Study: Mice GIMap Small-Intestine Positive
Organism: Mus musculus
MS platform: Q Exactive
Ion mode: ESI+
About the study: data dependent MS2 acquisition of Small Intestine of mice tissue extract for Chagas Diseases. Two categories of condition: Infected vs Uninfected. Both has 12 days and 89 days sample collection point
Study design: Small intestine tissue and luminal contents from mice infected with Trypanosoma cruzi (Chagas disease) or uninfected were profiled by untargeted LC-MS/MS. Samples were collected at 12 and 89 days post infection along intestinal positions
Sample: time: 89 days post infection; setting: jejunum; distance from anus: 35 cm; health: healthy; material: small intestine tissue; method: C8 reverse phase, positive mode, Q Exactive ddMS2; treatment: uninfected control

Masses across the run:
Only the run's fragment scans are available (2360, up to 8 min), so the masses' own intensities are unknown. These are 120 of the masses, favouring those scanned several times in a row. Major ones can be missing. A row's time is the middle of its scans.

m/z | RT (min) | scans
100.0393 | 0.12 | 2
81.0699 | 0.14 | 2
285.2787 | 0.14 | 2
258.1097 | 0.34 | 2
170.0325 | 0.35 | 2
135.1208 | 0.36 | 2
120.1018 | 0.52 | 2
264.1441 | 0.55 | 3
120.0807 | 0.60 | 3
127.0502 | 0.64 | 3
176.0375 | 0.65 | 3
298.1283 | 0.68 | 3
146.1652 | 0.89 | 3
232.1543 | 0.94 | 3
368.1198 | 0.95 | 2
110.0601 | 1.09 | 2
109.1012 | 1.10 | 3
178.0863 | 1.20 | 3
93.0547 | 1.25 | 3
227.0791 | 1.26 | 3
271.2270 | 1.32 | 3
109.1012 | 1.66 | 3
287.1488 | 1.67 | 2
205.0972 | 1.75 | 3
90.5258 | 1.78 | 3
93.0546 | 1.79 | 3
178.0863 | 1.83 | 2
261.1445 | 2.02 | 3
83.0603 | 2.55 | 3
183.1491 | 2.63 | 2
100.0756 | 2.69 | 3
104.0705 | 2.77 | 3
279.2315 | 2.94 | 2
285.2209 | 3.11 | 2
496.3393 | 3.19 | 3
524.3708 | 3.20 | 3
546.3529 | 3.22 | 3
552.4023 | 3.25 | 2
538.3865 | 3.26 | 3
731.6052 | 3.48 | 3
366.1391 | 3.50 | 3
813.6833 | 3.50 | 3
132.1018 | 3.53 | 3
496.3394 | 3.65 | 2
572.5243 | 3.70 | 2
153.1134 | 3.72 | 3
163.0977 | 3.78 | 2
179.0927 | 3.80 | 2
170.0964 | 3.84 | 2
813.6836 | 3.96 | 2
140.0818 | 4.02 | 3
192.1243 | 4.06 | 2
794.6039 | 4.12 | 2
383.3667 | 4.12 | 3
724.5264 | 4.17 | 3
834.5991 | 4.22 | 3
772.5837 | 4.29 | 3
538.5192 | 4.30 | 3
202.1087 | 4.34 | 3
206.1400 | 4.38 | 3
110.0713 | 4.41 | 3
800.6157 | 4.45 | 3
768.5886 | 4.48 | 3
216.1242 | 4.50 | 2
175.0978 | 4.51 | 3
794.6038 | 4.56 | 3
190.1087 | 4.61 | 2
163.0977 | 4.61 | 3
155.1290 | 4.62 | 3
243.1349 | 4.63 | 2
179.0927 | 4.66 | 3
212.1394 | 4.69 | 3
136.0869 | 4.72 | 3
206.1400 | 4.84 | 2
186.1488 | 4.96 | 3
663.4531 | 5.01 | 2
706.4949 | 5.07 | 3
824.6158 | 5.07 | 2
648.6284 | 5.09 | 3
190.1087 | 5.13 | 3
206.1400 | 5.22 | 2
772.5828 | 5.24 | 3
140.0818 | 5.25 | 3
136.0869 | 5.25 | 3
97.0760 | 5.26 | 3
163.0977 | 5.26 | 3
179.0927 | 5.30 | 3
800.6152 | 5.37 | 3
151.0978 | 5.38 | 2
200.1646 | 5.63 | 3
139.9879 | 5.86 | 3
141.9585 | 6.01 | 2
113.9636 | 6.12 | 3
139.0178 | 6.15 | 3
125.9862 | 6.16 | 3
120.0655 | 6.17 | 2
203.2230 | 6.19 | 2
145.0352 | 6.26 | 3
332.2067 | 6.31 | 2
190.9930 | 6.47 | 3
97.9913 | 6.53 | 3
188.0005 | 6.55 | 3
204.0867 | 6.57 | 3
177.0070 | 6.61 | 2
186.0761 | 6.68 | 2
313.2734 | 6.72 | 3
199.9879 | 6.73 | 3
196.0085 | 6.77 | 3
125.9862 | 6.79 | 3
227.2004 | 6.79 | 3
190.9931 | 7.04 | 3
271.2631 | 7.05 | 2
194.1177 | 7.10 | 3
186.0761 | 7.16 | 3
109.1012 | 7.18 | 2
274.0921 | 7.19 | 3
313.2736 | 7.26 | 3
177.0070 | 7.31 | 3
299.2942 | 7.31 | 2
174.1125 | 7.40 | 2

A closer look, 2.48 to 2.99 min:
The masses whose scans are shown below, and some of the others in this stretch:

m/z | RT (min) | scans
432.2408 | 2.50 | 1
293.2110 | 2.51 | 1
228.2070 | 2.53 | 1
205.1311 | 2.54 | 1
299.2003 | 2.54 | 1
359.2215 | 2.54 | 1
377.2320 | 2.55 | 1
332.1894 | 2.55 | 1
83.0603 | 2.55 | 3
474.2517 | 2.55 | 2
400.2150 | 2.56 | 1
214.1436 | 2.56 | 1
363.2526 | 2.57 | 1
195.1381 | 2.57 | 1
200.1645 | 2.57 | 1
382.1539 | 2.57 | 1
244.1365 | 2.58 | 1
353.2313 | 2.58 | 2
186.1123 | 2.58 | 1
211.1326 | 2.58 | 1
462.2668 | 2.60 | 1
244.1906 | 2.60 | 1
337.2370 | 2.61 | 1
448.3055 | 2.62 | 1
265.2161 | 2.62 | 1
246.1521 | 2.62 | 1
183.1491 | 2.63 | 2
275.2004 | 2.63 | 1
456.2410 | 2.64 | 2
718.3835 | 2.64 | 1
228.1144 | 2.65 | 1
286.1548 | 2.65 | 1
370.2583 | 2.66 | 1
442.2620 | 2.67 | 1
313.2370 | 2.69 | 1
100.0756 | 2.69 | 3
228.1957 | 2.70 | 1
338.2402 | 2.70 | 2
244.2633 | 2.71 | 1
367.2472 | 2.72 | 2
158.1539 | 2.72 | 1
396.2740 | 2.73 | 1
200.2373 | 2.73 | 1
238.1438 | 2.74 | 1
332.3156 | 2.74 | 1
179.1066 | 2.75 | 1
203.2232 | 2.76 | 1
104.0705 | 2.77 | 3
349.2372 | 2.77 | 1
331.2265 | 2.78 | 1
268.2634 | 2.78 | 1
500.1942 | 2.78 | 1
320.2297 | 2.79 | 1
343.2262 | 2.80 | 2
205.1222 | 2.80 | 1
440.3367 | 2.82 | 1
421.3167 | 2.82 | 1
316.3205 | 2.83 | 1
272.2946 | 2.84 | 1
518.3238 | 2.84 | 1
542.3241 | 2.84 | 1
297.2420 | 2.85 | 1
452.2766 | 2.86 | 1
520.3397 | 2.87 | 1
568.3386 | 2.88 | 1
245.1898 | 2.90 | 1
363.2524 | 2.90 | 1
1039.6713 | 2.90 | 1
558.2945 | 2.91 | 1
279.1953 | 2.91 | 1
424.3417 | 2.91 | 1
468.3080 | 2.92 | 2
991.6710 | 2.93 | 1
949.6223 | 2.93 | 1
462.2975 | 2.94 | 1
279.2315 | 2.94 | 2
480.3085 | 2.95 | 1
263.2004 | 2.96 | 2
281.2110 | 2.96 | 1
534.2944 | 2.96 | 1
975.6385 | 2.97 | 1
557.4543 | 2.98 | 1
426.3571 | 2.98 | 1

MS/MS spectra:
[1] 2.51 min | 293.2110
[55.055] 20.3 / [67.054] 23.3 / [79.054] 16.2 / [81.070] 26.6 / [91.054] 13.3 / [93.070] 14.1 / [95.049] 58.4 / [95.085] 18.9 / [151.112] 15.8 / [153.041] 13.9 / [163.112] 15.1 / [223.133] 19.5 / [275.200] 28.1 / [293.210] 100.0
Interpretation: Ion formula C18H29O3+; adduct and structure open. Likely class: Fatty Acyls.
Annotated peaks: 293.210 C18H29O3+ precursor; 275.200 C18H27O2+ (H2O lost); 223.133 C13H19O3+ (C5H10 lost); 163.112 C11H15O+; 151.112 C10H15O+; 95.085 C7H11+; 95.049 C6H7O+; 93.070 C7H9+; 91.054 C7H7+; 81.070 C6H9+; 79.054 C6H7+; 67.054 C5H7+; 55.055 C4H7+

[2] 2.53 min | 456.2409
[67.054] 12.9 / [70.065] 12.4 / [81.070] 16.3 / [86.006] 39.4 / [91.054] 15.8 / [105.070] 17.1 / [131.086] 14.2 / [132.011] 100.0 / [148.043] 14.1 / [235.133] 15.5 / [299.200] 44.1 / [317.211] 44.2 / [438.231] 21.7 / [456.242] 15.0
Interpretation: Ion formula C23H38NO6S+; adduct and structure open.
Annotated peaks: 456.242 C23H38NO6S+ precursor; 438.231 C23H36NO5S+ (H2O lost); 317.211 C20H29O3+; 299.200 C20H27O2+; 235.133 C14H19O3+; 148.043 C5H10NO2S+; 132.011 C4H6NO2S+; 131.086 C10H11+; 105.070 C8H9+; 91.054 C7H7+; 86.006 C3H4NS+; 81.070 C6H9+; 70.065 C4H8N+; 67.054 C5H7+

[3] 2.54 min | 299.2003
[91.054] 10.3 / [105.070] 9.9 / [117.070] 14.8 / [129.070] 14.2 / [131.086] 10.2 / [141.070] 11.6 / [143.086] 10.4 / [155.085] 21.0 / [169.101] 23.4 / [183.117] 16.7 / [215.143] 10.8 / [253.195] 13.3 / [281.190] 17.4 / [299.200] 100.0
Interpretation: Ion formula C20H27O2+; adduct and structure open.
Annotated peaks: 299.200 C20H27O2+ precursor; 281.190 C20H25O+ (H2O lost); 253.195 C19H25+ (CH2O2 lost); 215.143 C15H19O+ (C5H8O lost); 183.117 C14H15+; 169.101 C13H13+; 155.085 C12H11+; 143.086 C11H11+; 141.070 C11H9+; 131.086 C10H11+; 129.070 C10H9+; 117.070 C9H9+; 105.070 C8H9+; 91.054 C7H7+

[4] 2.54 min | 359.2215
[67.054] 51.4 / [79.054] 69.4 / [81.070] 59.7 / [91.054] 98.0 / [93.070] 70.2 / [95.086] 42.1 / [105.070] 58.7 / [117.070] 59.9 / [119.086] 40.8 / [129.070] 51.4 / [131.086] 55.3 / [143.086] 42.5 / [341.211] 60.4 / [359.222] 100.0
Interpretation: Ion formula C22H31O4+; adduct and structure open.
Annotated peaks: 359.222 C22H31O4+ precursor; 341.211 C22H29O3+ (H2O lost); 143.086 C11H11+; 131.086 C10H11+; 129.070 C10H9+; 119.086 C9H11+; 117.070 C9H9+; 105.070 C8H9+; 95.086 C7H11+; 93.070 C7H9+; 91.054 C7H7+; 81.070 C6H9+; 79.054 C6H7+; 67.054 C5H7+

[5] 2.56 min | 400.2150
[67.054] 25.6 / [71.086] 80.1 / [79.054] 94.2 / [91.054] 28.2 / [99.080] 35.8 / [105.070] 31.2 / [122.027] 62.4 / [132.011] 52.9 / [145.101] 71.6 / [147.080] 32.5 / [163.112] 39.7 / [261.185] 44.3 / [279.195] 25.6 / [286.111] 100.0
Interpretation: Best ion formula, uncertain: C20H34NO5S+.
Annotated peaks: 286.111 C13H20NO4S+; 279.195 C17H27O3+; 261.185 C17H25O2+; 163.112 C11H15O+; 147.080 C10H11O+; 145.101 C11H13+; 132.011 C4H6NO2S+; 122.027 C3H8NO2S+; 105.070 C8H9+; 99.080 C6H11O+; 91.054 C7H7+; 79.054 C6H7+; 71.086 C5H11+; 67.054 C5H7+

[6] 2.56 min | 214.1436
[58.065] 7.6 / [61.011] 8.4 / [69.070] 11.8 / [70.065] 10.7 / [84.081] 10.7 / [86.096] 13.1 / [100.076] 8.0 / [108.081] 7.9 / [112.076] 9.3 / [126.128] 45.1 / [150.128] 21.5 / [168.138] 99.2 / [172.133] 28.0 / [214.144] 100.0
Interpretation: Likely formula C11H19NO3 ([M+H]+, ion C11H20NO3+). Likely class: Carboxylic acids and derivatives.
Annotated peaks: 214.144 C11H20NO3+ precursor; 172.133 C9H18NO2+ (C2H2O lost); 168.138 C10H18NO+ (CH2O2 lost); 150.128 C10H16N+ (CH2O2 + H2O lost); 126.128 C8H16N+ (C3H4O3 lost); 112.076 C6H10NO+; 108.081 C7H10N+; 100.076 C5H10NO+; 86.096 C5H12N+; 84.081 C5H10N+; 70.065 C4H8N+; 69.070 C5H9+; 58.065 C3H8N+
Chance of each structure for C11H19NO3 [M+H]+: 4-methyl-2-[[(Z)-4-oxopent-2-en-2-yl]amino]pentanoic acid, CC(=O)C=C(C)NC(CC(C)C)C(=O)O, p=30%; CCC(C)C(NC(C)=CC(C)=O)C(=O)O (in silico), p=3%; not listed, p=67%

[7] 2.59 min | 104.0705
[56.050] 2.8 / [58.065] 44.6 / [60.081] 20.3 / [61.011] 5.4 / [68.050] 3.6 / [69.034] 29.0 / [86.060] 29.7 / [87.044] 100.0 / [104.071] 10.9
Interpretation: Level 2: gamma-Aminobutyric acid | C4H9NO2 | [M+H]+ | NCCCC(=O)O Ambiguous: 3-aminoisobutanoic acid (CC(CN)C(=O)O) fits too. Class: Organic acids and derivatives / Carboxylic acids and derivatives.
Annotated peaks: 104.071 C4H10NO2+ precursor; 87.044 C4H7O2+ (NH3 lost); 86.060 C4H8NO+ (H2O lost); 69.034 C4H5O+ (H2O + NH3 lost); 68.050 C4H6N+ (2 H2O lost); 60.081 C3H10N+ (CO2 lost)

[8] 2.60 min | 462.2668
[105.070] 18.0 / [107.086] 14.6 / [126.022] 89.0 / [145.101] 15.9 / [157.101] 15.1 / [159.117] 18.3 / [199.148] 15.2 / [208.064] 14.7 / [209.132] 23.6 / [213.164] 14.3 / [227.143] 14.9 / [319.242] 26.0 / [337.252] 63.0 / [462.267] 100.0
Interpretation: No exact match. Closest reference: Taurocholic acid, CC(CCC(O)=NCCS(=O)(=O)O)C1CCC2C3C(O)CC4CC(O)CCC4(C)C3CC(O)C12C ([M+H-2H2O]+ 480.2778), shifted by -18.0106 (-H2O). That gives C26H40NO4S+. Treat the relationship as a lead only.
Annotated peaks: 462.267 C26H40NO4S+ precursor; 337.252 C24H33O+; 319.242 C24H31+; 213.164 C16H21+; 209.132 C16H17+; 208.064 C7H14NO4S+; 199.148 C15H19+; 159.117 C12H15+; 157.101 C12H13+; 145.101 C11H13+; 126.022 C2H8NO3S+; 107.086 C8H11+; 105.070 C8H9+

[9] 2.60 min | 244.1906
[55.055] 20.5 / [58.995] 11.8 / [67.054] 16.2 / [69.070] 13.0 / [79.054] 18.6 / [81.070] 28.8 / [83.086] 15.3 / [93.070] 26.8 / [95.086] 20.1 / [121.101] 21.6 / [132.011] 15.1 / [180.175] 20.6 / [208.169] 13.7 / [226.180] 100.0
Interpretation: Likely formula C13H25NO3 ([M+H]+, ion C13H26NO3+). Likely class: Fatty Acyls.
Annotated peaks: 226.180 C13H24NO2+ (H2O lost); 208.169 C13H22NO+ (2 H2O lost); 180.175 C12H22N+ (CH2O2 + H2O lost); 121.101 C9H13+; 95.086 C7H11+; 93.070 C7H9+; 83.086 C6H11+; 81.070 C6H9+; 79.054 C6H7+; 69.070 C5H9+; 67.054 C5H7+; 55.055 C4H7+
Chance of each structure for C13H25NO3 [M+H]+: 13-amino-13-oxotridecanoic acid, NC(=O)CCCCCCCCCCCC(=O)O (in silico), p=21%; not listed, p=79%

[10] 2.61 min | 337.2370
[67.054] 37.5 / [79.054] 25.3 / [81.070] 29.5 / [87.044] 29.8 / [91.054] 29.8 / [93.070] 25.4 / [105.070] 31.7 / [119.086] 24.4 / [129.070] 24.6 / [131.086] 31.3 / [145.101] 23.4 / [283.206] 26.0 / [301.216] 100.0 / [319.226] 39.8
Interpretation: Ion formula C20H33O4+; adduct and structure open.
Annotated peaks: 319.226 C20H31O3+ (H2O lost); 301.216 C20H29O2+ (2 H2O lost); 283.206 C20H27O+ (3 H2O lost); 145.101 C11H13+; 131.086 C10H11+; 129.070 C10H9+; 119.086 C9H11+; 105.070 C8H9+; 93.070 C7H9+; 91.054 C7H7+; 87.044 C4H7O2+; 81.070 C6H9+; 79.054 C6H7+; 67.054 C5H7+

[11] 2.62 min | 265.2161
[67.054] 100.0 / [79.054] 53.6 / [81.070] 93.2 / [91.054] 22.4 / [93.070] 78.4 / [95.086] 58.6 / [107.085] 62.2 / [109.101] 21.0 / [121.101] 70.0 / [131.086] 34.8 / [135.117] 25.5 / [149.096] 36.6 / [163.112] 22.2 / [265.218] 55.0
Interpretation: Ion formula C17H29O2+; adduct and structure open. Likely class: Fatty Acyls.
Annotated peaks: 265.218 C17H29O2+ precursor; 163.112 C11H15O+; 149.096 C10H13O+; 135.117 C10H15+; 131.086 C10H11+; 121.101 C9H13+; 109.101 C8H13+; 107.085 C8H11+; 95.086 C7H11+; 93.070 C7H9+; 91.054 C7H7+; 81.070 C6H9+; 79.054 C6H7+; 67.054 C5H7+

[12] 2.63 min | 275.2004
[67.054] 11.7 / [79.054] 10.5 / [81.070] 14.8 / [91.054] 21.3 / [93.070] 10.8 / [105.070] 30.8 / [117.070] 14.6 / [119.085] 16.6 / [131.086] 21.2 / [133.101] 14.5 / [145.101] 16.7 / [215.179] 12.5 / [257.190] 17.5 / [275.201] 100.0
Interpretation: Ion formula C18H27O2+; adduct and structure open.
Annotated peaks: 275.201 C18H27O2+ precursor; 257.190 C18H25O+ (H2O lost); 215.179 C16H23+ (C2H4O2 lost); 145.101 C11H13+; 133.101 C10H13+; 131.086 C10H11+; 119.085 C9H11+; 117.070 C9H9+; 105.070 C8H9+; 93.070 C7H9+; 91.054 C7H7+; 81.070 C6H9+; 79.054 C6H7+; 67.054 C5H7+

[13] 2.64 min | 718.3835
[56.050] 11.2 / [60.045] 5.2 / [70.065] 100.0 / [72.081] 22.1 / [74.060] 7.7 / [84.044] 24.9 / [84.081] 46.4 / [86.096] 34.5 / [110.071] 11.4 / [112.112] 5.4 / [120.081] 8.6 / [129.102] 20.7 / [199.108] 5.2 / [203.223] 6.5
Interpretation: Fragments with one fitting formula: 129.102 C6H13N2O+, 120.081 C8H10N+, 112.112 C7H14N+, 110.071 C5H8N3+, 86.096 C5H12N+, 84.081 C5H10N+, 84.044 C4H6NO+, 74.060 C3H8NO+, 72.081 C4H10N+, 70.065 C4H8N+, 60.045 C2H6NO+, 56.050 C3H6N+. Commonly read as 86.096 (leucine or isoleucine immonium), 84.081 (lysine or pipecolate immonium), 84.044 (glutamate or glutamine fragment), though other structures fit.

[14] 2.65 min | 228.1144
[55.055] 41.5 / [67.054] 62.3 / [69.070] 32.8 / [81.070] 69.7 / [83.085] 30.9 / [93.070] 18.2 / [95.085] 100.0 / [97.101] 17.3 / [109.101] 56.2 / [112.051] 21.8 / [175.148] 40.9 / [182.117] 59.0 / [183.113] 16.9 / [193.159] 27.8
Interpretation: Fragments with one fitting formula: 109.101 C8H13+, 97.101 C7H13+, 95.085 C7H11+, 93.070 C7H9+, 83.085 C6H11+, 81.070 C6H9+, 69.070 C5H9+, 67.054 C5H7+, 55.055 C4H7+.

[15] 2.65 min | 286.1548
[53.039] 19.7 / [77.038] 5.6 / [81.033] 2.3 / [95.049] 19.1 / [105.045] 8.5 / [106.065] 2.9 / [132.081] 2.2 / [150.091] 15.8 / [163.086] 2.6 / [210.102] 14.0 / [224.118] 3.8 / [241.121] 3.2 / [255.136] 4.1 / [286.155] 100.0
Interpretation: [M+H]+ of C16H19N3O2, probably 2-[N-(2-hydroxyethyl)-4-phenyldiazenylanilino]ethanol, OCCN(CCO)c1ccc(N=Nc2ccccc2)cc1.
Annotated peaks: 286.155 C16H20N3O2+ precursor; 255.136 C15H17N3O+•; 241.121 C14H15N3O+•; 224.118 C14H14N3+ (C2H6O2 lost); 210.102 C13H12N3+ (C3H8O2 lost); 163.086 C9H11N2O+; 150.091 C9H12NO+; 132.081 C9H10N+; 106.065 C7H8N+; 105.045 C6H5N2+ from *N=Nc1ccccc1; 95.049 C6H7O+; 81.033 C5H5O+; 77.038 C6H5+ phenyl; 53.039 C4H5+
Chance of each structure for C16H19N3O2 [M+H]+: 2-[N-(2-hydroxyethyl)-4-phenyldiazenylanilino]ethanol, OCCN(CCO)c1ccc(N=Nc2ccccc2)cc1, p=79%; not listed, p=21%

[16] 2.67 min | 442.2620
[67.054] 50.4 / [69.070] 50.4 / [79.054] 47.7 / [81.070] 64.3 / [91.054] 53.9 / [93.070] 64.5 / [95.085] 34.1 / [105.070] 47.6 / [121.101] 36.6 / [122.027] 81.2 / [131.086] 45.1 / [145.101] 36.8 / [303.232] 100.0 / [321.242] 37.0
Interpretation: Likely formula C23H39NO5S ([M+H]+, ion C23H40NO5S+).
Annotated peaks: 321.242 C20H33O3+; 303.232 C20H31O2+; 145.101 C11H13+; 131.086 C10H11+; 122.027 C3H8NO2S+; 121.101 C9H13+; 105.070 C8H9+; 95.085 C7H11+; 93.070 C7H9+; 91.054 C7H7+; 81.070 C6H9+; 79.054 C6H7+; 69.070 C5H9+; 67.054 C5H7+
Chance of each structure for C23H39NO5S [M+H]+: CCCCCC=CCC(O)C(CC=CCC=CCCCC(=O)O)SCC(N)C(=O)O (in silico), p=14%; Leukotriene E3, CCCCCCCCC=CC=CC=CC(SCC(N)C(=O)O)C(O)CCCC(=O)O, p=13%; not listed, p=73%

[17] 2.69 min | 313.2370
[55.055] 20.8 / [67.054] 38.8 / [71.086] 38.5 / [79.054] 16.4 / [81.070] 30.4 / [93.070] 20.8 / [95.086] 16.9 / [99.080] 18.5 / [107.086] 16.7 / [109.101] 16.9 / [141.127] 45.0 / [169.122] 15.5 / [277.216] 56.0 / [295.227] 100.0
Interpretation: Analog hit: FA 18:3;O | [M+H]+ | delta +18.0106 | +H2O. Ion formula C18H33O4+. Suggests water added: a hydrated form, or a less dehydrated ion of the same compound. The formula is firmer than the structure.
Annotated peaks: 295.227 C18H31O3+ (H2O lost); 277.216 C18H29O2+ (2 H2O lost); 169.122 C10H17O2+; 141.127 C9H17O+; 109.101 C8H13+; 107.086 C8H11+; 99.080 C6H11O+; 95.086 C7H11+; 93.070 C7H9+; 81.070 C6H9+; 79.054 C6H7+; 71.086 C5H11+; 67.054 C5H7+; 55.055 C4H7+

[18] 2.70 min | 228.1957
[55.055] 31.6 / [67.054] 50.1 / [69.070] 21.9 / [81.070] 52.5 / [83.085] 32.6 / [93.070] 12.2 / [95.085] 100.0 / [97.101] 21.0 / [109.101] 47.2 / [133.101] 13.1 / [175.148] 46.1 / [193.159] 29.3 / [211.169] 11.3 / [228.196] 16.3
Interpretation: Ion formula C13H26NO2+; adduct and structure open.
Annotated peaks: 228.196 C13H26NO2+ precursor; 211.169 C13H23O2+ (NH3 lost); 193.159 C13H21O+ (H2O + NH3 lost); 175.148 C13H19+ (2 H2O + NH3 lost); 133.101 C10H13+; 109.101 C8H13+; 97.101 C7H13+; 95.085 C7H11+; 93.070 C7H9+; 83.085 C6H11+; 81.070 C6H9+; 69.070 C5H9+; 67.054 C5H7+; 55.055 C4H7+

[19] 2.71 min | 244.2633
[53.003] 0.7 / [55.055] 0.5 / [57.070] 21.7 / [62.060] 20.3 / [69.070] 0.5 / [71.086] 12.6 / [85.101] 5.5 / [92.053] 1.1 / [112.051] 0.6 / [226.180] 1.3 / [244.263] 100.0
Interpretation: Ion formula C15H34NO+; adduct and structure open.
Annotated peaks: 244.263 C15H34NO+ precursor; 85.101 C6H13+; 71.086 C5H11+; 62.060 C2H8NO+; 57.070 C4H9+

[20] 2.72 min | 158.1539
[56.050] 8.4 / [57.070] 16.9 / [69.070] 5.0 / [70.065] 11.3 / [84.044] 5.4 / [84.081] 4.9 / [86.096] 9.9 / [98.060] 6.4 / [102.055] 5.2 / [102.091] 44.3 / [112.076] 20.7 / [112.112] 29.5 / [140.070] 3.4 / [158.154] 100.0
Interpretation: Likely formula C9H19NO ([M+H]+, ion C9H20NO+).
Annotated peaks: 158.154 C9H20NO+ precursor; 112.112 C7H14N+ (C2H6O lost); 102.091 C5H12NO+ (C4H8 lost); 86.096 C5H12N+ (C4H8O lost); 84.081 C5H10N+ (C4H10O lost); 70.065 C4H8N+ (C5H12O lost); 69.070 C5H9+ (C4H11NO lost); 57.070 C4H9+; 56.050 C3H6N+
Chance of each structure for C9H19NO [M+H]+: N,N-dibutylformamide, CCCCN(C=O)CCCC, p=12%; N-(2-methylpropyl)pentanamide, CCCCC(=O)NCC(C)C, p=4%; not listed, p=84%

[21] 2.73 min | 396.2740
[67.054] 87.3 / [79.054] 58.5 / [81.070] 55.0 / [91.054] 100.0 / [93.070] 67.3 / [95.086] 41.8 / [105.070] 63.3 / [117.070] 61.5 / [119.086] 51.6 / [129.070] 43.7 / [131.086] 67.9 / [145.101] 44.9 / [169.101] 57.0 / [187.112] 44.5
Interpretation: Ion formula C22H38NO5+; adduct and structure open.
Annotated peaks: 187.112 C13H15O+; 169.101 C13H13+; 145.101 C11H13+; 131.086 C10H11+; 129.070 C10H9+; 119.086 C9H11+; 117.070 C9H9+; 105.070 C8H9+; 95.086 C7H11+; 93.070 C7H9+; 91.054 C7H7+; 81.070 C6H9+; 79.054 C6H7+; 67.054 C5H7+

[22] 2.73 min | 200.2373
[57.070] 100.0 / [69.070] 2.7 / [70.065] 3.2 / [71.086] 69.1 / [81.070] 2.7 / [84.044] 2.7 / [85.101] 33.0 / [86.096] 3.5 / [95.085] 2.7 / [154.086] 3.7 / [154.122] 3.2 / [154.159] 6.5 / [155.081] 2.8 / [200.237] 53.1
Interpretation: Ion formula C13H30N+; adduct and structure open. Likely class: Organonitrogen compounds.
Annotated peaks: 200.237 C13H30N+ precursor; 85.101 C6H13+; 71.086 C5H11+; 57.070 C4H9+

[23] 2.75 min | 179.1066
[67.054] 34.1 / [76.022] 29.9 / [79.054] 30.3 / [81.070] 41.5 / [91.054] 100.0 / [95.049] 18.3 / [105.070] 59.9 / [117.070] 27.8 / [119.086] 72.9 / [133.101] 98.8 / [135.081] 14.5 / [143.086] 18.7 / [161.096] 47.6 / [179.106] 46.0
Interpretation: Ion formula C11H15O2+; adduct and structure open.
Annotated peaks: 179.106 C11H15O2+ precursor; 161.096 C11H13O+ (H2O lost); 143.086 C11H11+ (2 H2O lost); 135.081 C9H11O+ (C2H4O lost); 133.101 C10H13+ (CH2O2 lost); 119.086 C9H11+ (C2H4O2 lost); 117.070 C9H9+ (C2H6O2 lost); 105.070 C8H9+ (C3H6O2 lost); 95.049 C6H7O+ (C5H8O lost); 91.054 C7H7+ (C4H8O2 lost); 81.070 C6H9+ (C5H6O2 lost); 79.054 C6H7+; 67.054 C5H7+

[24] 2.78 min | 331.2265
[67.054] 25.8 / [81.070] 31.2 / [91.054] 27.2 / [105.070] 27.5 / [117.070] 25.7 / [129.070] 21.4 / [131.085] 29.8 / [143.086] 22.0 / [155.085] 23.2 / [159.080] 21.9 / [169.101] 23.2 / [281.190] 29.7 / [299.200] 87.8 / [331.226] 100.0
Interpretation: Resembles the [M+H-2H2O]+ spectrum of Prostaglandin E2 (CCCCCC(O)C=CC1C(O)CC(=O)C1CC=CCCCC(=O)O, m/z 317.2111); the precursor differs by +CH2. That gives C21H31O3+. Suggests one more CH2 (methylated form or homolog). Treat the relationship as a lead only.
Annotated peaks: 331.226 C21H31O3+ precursor; 299.200 C20H27O2+ (CH4O lost); 281.190 C20H25O+; 169.101 C13H13+; 159.080 C11H11O+; 155.085 C12H11+; 143.086 C11H11+; 131.085 C10H11+; 129.070 C10H9+; 117.070 C9H9+; 105.070 C8H9+; 91.054 C7H7+; 81.070 C6H9+; 67.054 C5H7+

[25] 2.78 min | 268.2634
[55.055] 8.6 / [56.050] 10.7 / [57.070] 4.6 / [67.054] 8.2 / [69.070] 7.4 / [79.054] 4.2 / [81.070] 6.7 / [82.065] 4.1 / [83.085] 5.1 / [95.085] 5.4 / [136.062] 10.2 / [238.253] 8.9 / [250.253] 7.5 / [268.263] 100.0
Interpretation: Ion formula C17H34NO+; adduct and structure open.
Annotated peaks: 268.263 C17H34NO+ precursor; 250.253 C17H32N+ (H2O lost); 238.253 C16H32N+ (CH2O lost); 95.085 C7H11+; 83.085 C6H11+; 82.065 C5H8N+; 81.070 C6H9+; 79.054 C6H7+; 69.070 C5H9+; 67.054 C5H7+; 57.070 C4H9+; 56.050 C3H6N+; 55.055 C4H7+

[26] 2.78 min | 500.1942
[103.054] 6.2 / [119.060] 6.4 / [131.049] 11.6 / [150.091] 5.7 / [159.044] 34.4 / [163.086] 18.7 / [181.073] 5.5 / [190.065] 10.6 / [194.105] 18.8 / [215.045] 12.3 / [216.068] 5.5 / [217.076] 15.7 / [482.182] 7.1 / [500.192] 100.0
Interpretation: Best ion formula, uncertain: C27H26N5O5+.
Annotated peaks: 500.192 C27H26N5O5+ precursor; 482.182 C27H24N5O4+ (H2O lost); 217.076 C15H9N2+; 216.068 C15H8N2+•; 215.045 C11H7N2O3+; 194.105 C10H14N2O2+•; 190.065 C14H8N+; 181.073 C9H11NO3+•; 163.086 C9H11N2O+; 159.044 C10H7O2+; 150.091 C9H12NO+; 131.049 C9H7O+; 119.060 C7H7N2+; 103.054 C8H7+
Chance of each structure for C27H25N5O5 [M+H]+: O=C(O)c1cc2ccccc2c(N=Nc2ccc(N=Nc3ccc(N(CCO)CCO)cc3)cc2)c1O, p=23%; not listed, p=77%

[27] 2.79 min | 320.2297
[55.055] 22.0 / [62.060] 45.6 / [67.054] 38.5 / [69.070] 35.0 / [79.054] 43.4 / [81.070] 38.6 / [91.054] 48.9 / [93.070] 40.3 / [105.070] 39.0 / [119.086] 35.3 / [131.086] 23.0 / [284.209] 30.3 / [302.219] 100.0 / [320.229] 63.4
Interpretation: Ion formula C20H31O3+; adduct and structure open. What was isolated is the M+1 isotope of that ion.

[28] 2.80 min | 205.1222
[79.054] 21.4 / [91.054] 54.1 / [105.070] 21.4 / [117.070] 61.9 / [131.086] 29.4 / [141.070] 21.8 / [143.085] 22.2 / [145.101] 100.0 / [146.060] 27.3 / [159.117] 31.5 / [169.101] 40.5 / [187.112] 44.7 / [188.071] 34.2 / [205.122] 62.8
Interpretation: Ion formula C13H17O2+; adduct and structure open.
Annotated peaks: 205.122 C13H17O2+ precursor; 187.112 C13H15O+ (H2O lost); 169.101 C13H13+ (2 H2O lost); 159.117 C12H15+ (CH2O2 lost); 145.101 C11H13+ (C2H4O2 lost); 143.085 C11H11+ (C2H6O2 lost); 141.070 C11H9+; 131.086 C10H11+ (C3H6O2 lost); 117.070 C9H9+ (C4H8O2 lost); 105.070 C8H9+; 91.054 C7H7+; 79.054 C6H7+

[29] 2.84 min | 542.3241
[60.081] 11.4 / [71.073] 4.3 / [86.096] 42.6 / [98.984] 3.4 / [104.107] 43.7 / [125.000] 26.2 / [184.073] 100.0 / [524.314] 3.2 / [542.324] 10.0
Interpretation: LPC 20:5, C28H48NO7P, [M+H]+; lysophosphatidylcholine by its class-specific fragments.
Annotated peaks: 542.324 C28H49NO7P+ precursor; 184.073 C5H15NO4P+; 125.000 C2H6O4P+; 104.107 C5H14NO+; 86.096 C5H12N+; 60.081 C3H10N+

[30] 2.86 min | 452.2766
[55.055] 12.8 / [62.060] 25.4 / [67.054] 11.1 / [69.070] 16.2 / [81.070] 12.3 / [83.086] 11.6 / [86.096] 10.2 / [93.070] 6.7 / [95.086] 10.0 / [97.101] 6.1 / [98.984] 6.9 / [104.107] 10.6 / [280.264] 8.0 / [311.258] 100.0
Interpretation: Ion formula C21H43NO7P+; adduct and structure open. Likely class: Glycerophospholipids.
Annotated peaks: 311.258 C19H35O3+; 280.264 C18H34NO+; 104.107 C5H14NO+; 98.984 H4O4P+; 97.101 C7H13+; 95.086 C7H11+; 93.070 C7H9+; 86.096 C5H12N+; 83.086 C6H11+; 81.070 C6H9+; 69.070 C5H9+; 67.054 C5H7+; 62.060 C2H8NO+; 55.055 C4H7+

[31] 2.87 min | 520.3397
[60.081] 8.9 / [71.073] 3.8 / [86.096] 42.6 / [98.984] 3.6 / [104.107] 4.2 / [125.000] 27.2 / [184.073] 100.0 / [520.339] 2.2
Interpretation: Lipid: LPC 18:2 (C26H50NO7P, [M+H]+).
Annotated peaks: 520.339 C26H51NO7P+ precursor; 184.073 C5H15NO4P+; 125.000 C2H6O4P+; 104.107 C5H14NO+; 86.096 C5H12N+; 60.081 C3H10N+

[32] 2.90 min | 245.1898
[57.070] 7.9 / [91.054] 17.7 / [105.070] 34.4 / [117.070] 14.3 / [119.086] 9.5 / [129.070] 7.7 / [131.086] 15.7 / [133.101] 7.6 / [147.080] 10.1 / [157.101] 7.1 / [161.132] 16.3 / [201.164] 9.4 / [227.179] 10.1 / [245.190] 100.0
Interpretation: Ion formula C17H25O+; adduct and structure open.
Annotated peaks: 245.190 C17H25O+ precursor; 227.179 C17H23+ (H2O lost); 201.164 C15H21+ (C2H4O lost); 161.132 C12H17+ (C5H8O lost); 157.101 C12H13+ (C5H12O lost); 147.080 C10H11O+ (C7H14 lost); 133.101 C10H13+; 131.086 C10H11+; 129.070 C10H9+; 119.086 C9H11+; 117.070 C9H9+; 105.070 C8H9+; 91.054 C7H7+; 57.070 C4H9+

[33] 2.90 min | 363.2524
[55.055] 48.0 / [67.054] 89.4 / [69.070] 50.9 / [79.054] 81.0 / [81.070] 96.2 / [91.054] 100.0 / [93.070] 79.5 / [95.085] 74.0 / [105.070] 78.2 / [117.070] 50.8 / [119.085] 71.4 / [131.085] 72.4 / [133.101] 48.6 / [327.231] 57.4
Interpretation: Ion formula C22H35O4+; adduct and structure open.
Annotated peaks: 327.231 C22H31O2+ (2 H2O lost); 133.101 C10H13+; 131.085 C10H11+; 119.085 C9H11+; 117.070 C9H9+; 105.070 C8H9+; 95.085 C7H11+; 93.070 C7H9+; 91.054 C7H7+; 81.070 C6H9+; 79.054 C6H7+; 69.070 C5H9+; 67.054 C5H7+; 55.055 C4H7+

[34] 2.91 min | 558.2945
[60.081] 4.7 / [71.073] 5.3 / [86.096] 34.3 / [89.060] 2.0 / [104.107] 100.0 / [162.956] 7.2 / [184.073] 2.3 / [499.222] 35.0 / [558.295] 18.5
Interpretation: Comes out with scan 31, and the two masses fit one molecule, C26H50NO7P, as [M+H]+ there and [M+K]+ here. Tentatively the lipid LPC 18:2 (C26H50NO7P, [M+K]+).
Annotated peaks: 558.295 C26H50KNO7P+ precursor; 499.222 C23H41KO7P+ (C3H9N lost); 162.956 C2H5KO4P+; 104.107 C5H14NO+; 86.096 C5H12N+; 60.081 C3H10N+

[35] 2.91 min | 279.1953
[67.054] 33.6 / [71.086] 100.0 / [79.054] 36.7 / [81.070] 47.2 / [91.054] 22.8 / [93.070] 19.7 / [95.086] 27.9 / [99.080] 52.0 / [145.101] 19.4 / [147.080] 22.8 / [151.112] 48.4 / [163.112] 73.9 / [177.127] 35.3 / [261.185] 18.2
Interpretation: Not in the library, but it fragments like FA 18:3;O offset by -16.0313 = -CH4. Ion C17H27O3+, neutral C17H26O3. The formula is firmer than the structure.
Annotated peaks: 261.185 C17H25O2+ (H2O lost); 177.127 C12H17O+; 163.112 C11H15O+; 151.112 C10H15O+; 147.080 C10H11O+; 145.101 C11H13+; 99.080 C6H11O+; 95.086 C7H11+; 93.070 C7H9+; 91.054 C7H7+; 81.070 C6H9+; 79.054 C6H7+; 71.086 C5H11+; 67.054 C5H7+

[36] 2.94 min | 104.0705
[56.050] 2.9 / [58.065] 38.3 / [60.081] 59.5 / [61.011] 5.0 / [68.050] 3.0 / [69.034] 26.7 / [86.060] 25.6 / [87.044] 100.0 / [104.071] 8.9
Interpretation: Likely formula C4H9NO2 ([M+H]+, ion C4H10NO2+).
Annotated peaks: 104.071 C4H10NO2+ precursor; 87.044 C4H7O2+ (NH3 lost); 86.060 C4H8NO+ (H2O lost); 69.034 C4H5O+ (H2O + NH3 lost); 60.081 C3H10N+ (CO2 lost); 58.065 C3H8N+ (CH2O2 lost)

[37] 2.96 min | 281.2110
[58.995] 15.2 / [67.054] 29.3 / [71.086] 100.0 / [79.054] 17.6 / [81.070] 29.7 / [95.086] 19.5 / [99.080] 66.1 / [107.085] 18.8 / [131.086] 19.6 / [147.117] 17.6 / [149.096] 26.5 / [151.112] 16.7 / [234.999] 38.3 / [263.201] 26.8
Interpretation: Tentatively the lipid FA 17:3;O (C17H28O3, [M+H]+).
Annotated peaks: 263.201 C17H27O2+ (H2O lost); 151.112 C10H15O+; 149.096 C10H13O+; 147.117 C11H15+; 131.086 C10H11+; 107.085 C8H11+; 99.080 C6H11O+; 95.086 C7H11+; 81.070 C6H9+; 79.054 C6H7+; 71.086 C5H11+; 67.054 C5H7+

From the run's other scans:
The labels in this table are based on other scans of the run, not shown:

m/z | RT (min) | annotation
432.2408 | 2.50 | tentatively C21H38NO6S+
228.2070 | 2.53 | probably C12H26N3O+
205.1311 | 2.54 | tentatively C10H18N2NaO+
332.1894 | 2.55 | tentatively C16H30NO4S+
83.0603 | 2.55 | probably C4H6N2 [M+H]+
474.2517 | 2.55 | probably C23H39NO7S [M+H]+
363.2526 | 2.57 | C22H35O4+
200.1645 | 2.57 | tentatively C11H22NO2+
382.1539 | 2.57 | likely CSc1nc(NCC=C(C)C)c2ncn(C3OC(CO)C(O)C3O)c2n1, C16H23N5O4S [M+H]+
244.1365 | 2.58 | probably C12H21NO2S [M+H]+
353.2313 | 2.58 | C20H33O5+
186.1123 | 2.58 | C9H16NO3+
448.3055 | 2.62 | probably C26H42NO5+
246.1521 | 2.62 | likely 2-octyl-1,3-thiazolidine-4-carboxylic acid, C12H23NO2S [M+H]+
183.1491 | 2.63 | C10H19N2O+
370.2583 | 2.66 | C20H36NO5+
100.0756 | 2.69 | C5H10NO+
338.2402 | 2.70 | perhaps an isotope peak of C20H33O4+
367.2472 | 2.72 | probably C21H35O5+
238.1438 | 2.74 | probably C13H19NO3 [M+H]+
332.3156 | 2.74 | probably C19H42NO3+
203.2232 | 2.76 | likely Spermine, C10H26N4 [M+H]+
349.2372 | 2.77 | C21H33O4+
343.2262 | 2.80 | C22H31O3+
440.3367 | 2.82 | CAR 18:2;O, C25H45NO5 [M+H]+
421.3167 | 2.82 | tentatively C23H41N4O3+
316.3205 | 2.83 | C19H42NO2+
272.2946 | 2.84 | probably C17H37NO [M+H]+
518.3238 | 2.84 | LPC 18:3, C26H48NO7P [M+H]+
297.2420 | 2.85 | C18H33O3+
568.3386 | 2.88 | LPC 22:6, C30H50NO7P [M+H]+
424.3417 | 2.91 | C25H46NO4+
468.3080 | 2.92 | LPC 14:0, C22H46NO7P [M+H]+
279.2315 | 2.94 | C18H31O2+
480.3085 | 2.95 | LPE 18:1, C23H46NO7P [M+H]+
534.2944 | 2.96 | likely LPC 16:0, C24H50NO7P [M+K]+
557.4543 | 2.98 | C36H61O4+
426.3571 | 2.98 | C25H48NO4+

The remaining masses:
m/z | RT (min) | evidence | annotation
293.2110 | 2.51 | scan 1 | C18H29O3+
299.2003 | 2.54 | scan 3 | C20H27O2+
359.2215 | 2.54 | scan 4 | C22H31O4+
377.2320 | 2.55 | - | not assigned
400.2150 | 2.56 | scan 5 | tentatively C20H34NO5S+
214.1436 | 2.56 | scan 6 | probably C11H19NO3 [M+H]+
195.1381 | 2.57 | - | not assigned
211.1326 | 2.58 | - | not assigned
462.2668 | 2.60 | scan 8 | C26H40NO4S+
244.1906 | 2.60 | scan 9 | probably C13H25NO3 [M+H]+
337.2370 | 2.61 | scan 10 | C20H33O4+
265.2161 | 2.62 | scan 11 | C17H29O2+
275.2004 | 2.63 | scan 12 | C18H27O2+
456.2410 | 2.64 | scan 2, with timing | probably [M+H-H2O]+ of the molecule that gives 474.2517 (C23H39NO7S)
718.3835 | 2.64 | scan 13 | not assigned
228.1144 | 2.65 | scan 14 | not assigned
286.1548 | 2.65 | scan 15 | likely 2-[N-(2-hydroxyethyl)-4-phenyldiazenylanilino]ethanol, C16H19N3O2 [M+H]+
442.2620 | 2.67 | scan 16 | probably C23H39NO5S [M+H]+
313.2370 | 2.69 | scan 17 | C18H33O4+
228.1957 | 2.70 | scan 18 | C13H26NO2+
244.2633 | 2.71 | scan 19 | C15H34NO+
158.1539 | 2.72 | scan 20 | probably C9H19NO [M+H]+
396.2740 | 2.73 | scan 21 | C22H38NO5+
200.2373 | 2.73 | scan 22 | C13H30N+
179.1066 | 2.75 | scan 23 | C11H15O2+
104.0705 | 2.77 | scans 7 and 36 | putatively gamma-Aminobutyric acid or an isomer, C4H9NO2 [M+H]+
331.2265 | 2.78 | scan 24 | C21H31O3+
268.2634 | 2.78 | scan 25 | C17H34NO+
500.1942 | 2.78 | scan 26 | tentatively C27H26N5O5+
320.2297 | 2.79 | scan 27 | perhaps an isotope peak of C20H31O3+
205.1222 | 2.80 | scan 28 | C13H17O2+
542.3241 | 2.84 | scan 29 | LPC 20:5, C28H48NO7P [M+H]+
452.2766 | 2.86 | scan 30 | C21H43NO7P+
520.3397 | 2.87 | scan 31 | LPC 18:2, C26H50NO7P [M+H]+
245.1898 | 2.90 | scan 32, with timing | probably [M+H-2H2O]+ of the molecule that gives 281.2110 (tentatively FA 17:3;O)
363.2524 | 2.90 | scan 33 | C22H35O4+
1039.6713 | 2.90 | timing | probably [2M+H]+ of the molecule that gives 520.3397 (LPC 18:2)
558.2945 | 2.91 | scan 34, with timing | probably [M+K]+ of the molecule that gives 520.3397 (LPC 18:2)
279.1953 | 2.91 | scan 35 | C17H27O3+
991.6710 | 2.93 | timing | probably [2M+H]+ of the molecule that gives 534.2944 (likely LPC 16:0)
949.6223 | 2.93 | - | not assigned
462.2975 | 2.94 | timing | probably [M+H-H2O]+ of the molecule that gives 480.3085 (LPE 18:1)
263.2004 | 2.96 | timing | probably [M+H-H2O]+ of the molecule that gives 281.2110 (tentatively FA 17:3;O)
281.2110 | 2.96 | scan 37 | tentatively FA 17:3;O, C17H28O3 [M+H]+
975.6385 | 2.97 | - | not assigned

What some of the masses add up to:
- At 2.55 min, 2 masses probably come from one molecule, C23H39NO7S: 474.2517 [M+H]+ and 456.2410 [M+H-H2O]+.
- At 2.87 min, 3 masses probably come from one molecule, LPC 18:2 (C26H50NO7P): 520.3397 [M+H]+, 558.2945 [M+K]+ and 1039.6713 [2M+H]+.
- At 2.95 min, 2 masses probably come from one molecule, LPE 18:1 (C23H46NO7P): 480.3085 [M+H]+ and 462.2975 [M+H-H2O]+.
- At 2.96 min, 3 masses probably come from one molecule, tentatively FA 17:3;O (C17H28O3): 281.2110 [M+H]+, 263.2004 [M+H-H2O]+ and 245.1898 [M+H-2H2O]+.
- At 2.96 min, 2 masses probably come from one molecule, likely LPC 16:0 (C24H50NO7P): 534.2944 [M+K]+ and 991.6710 [2M+H]+.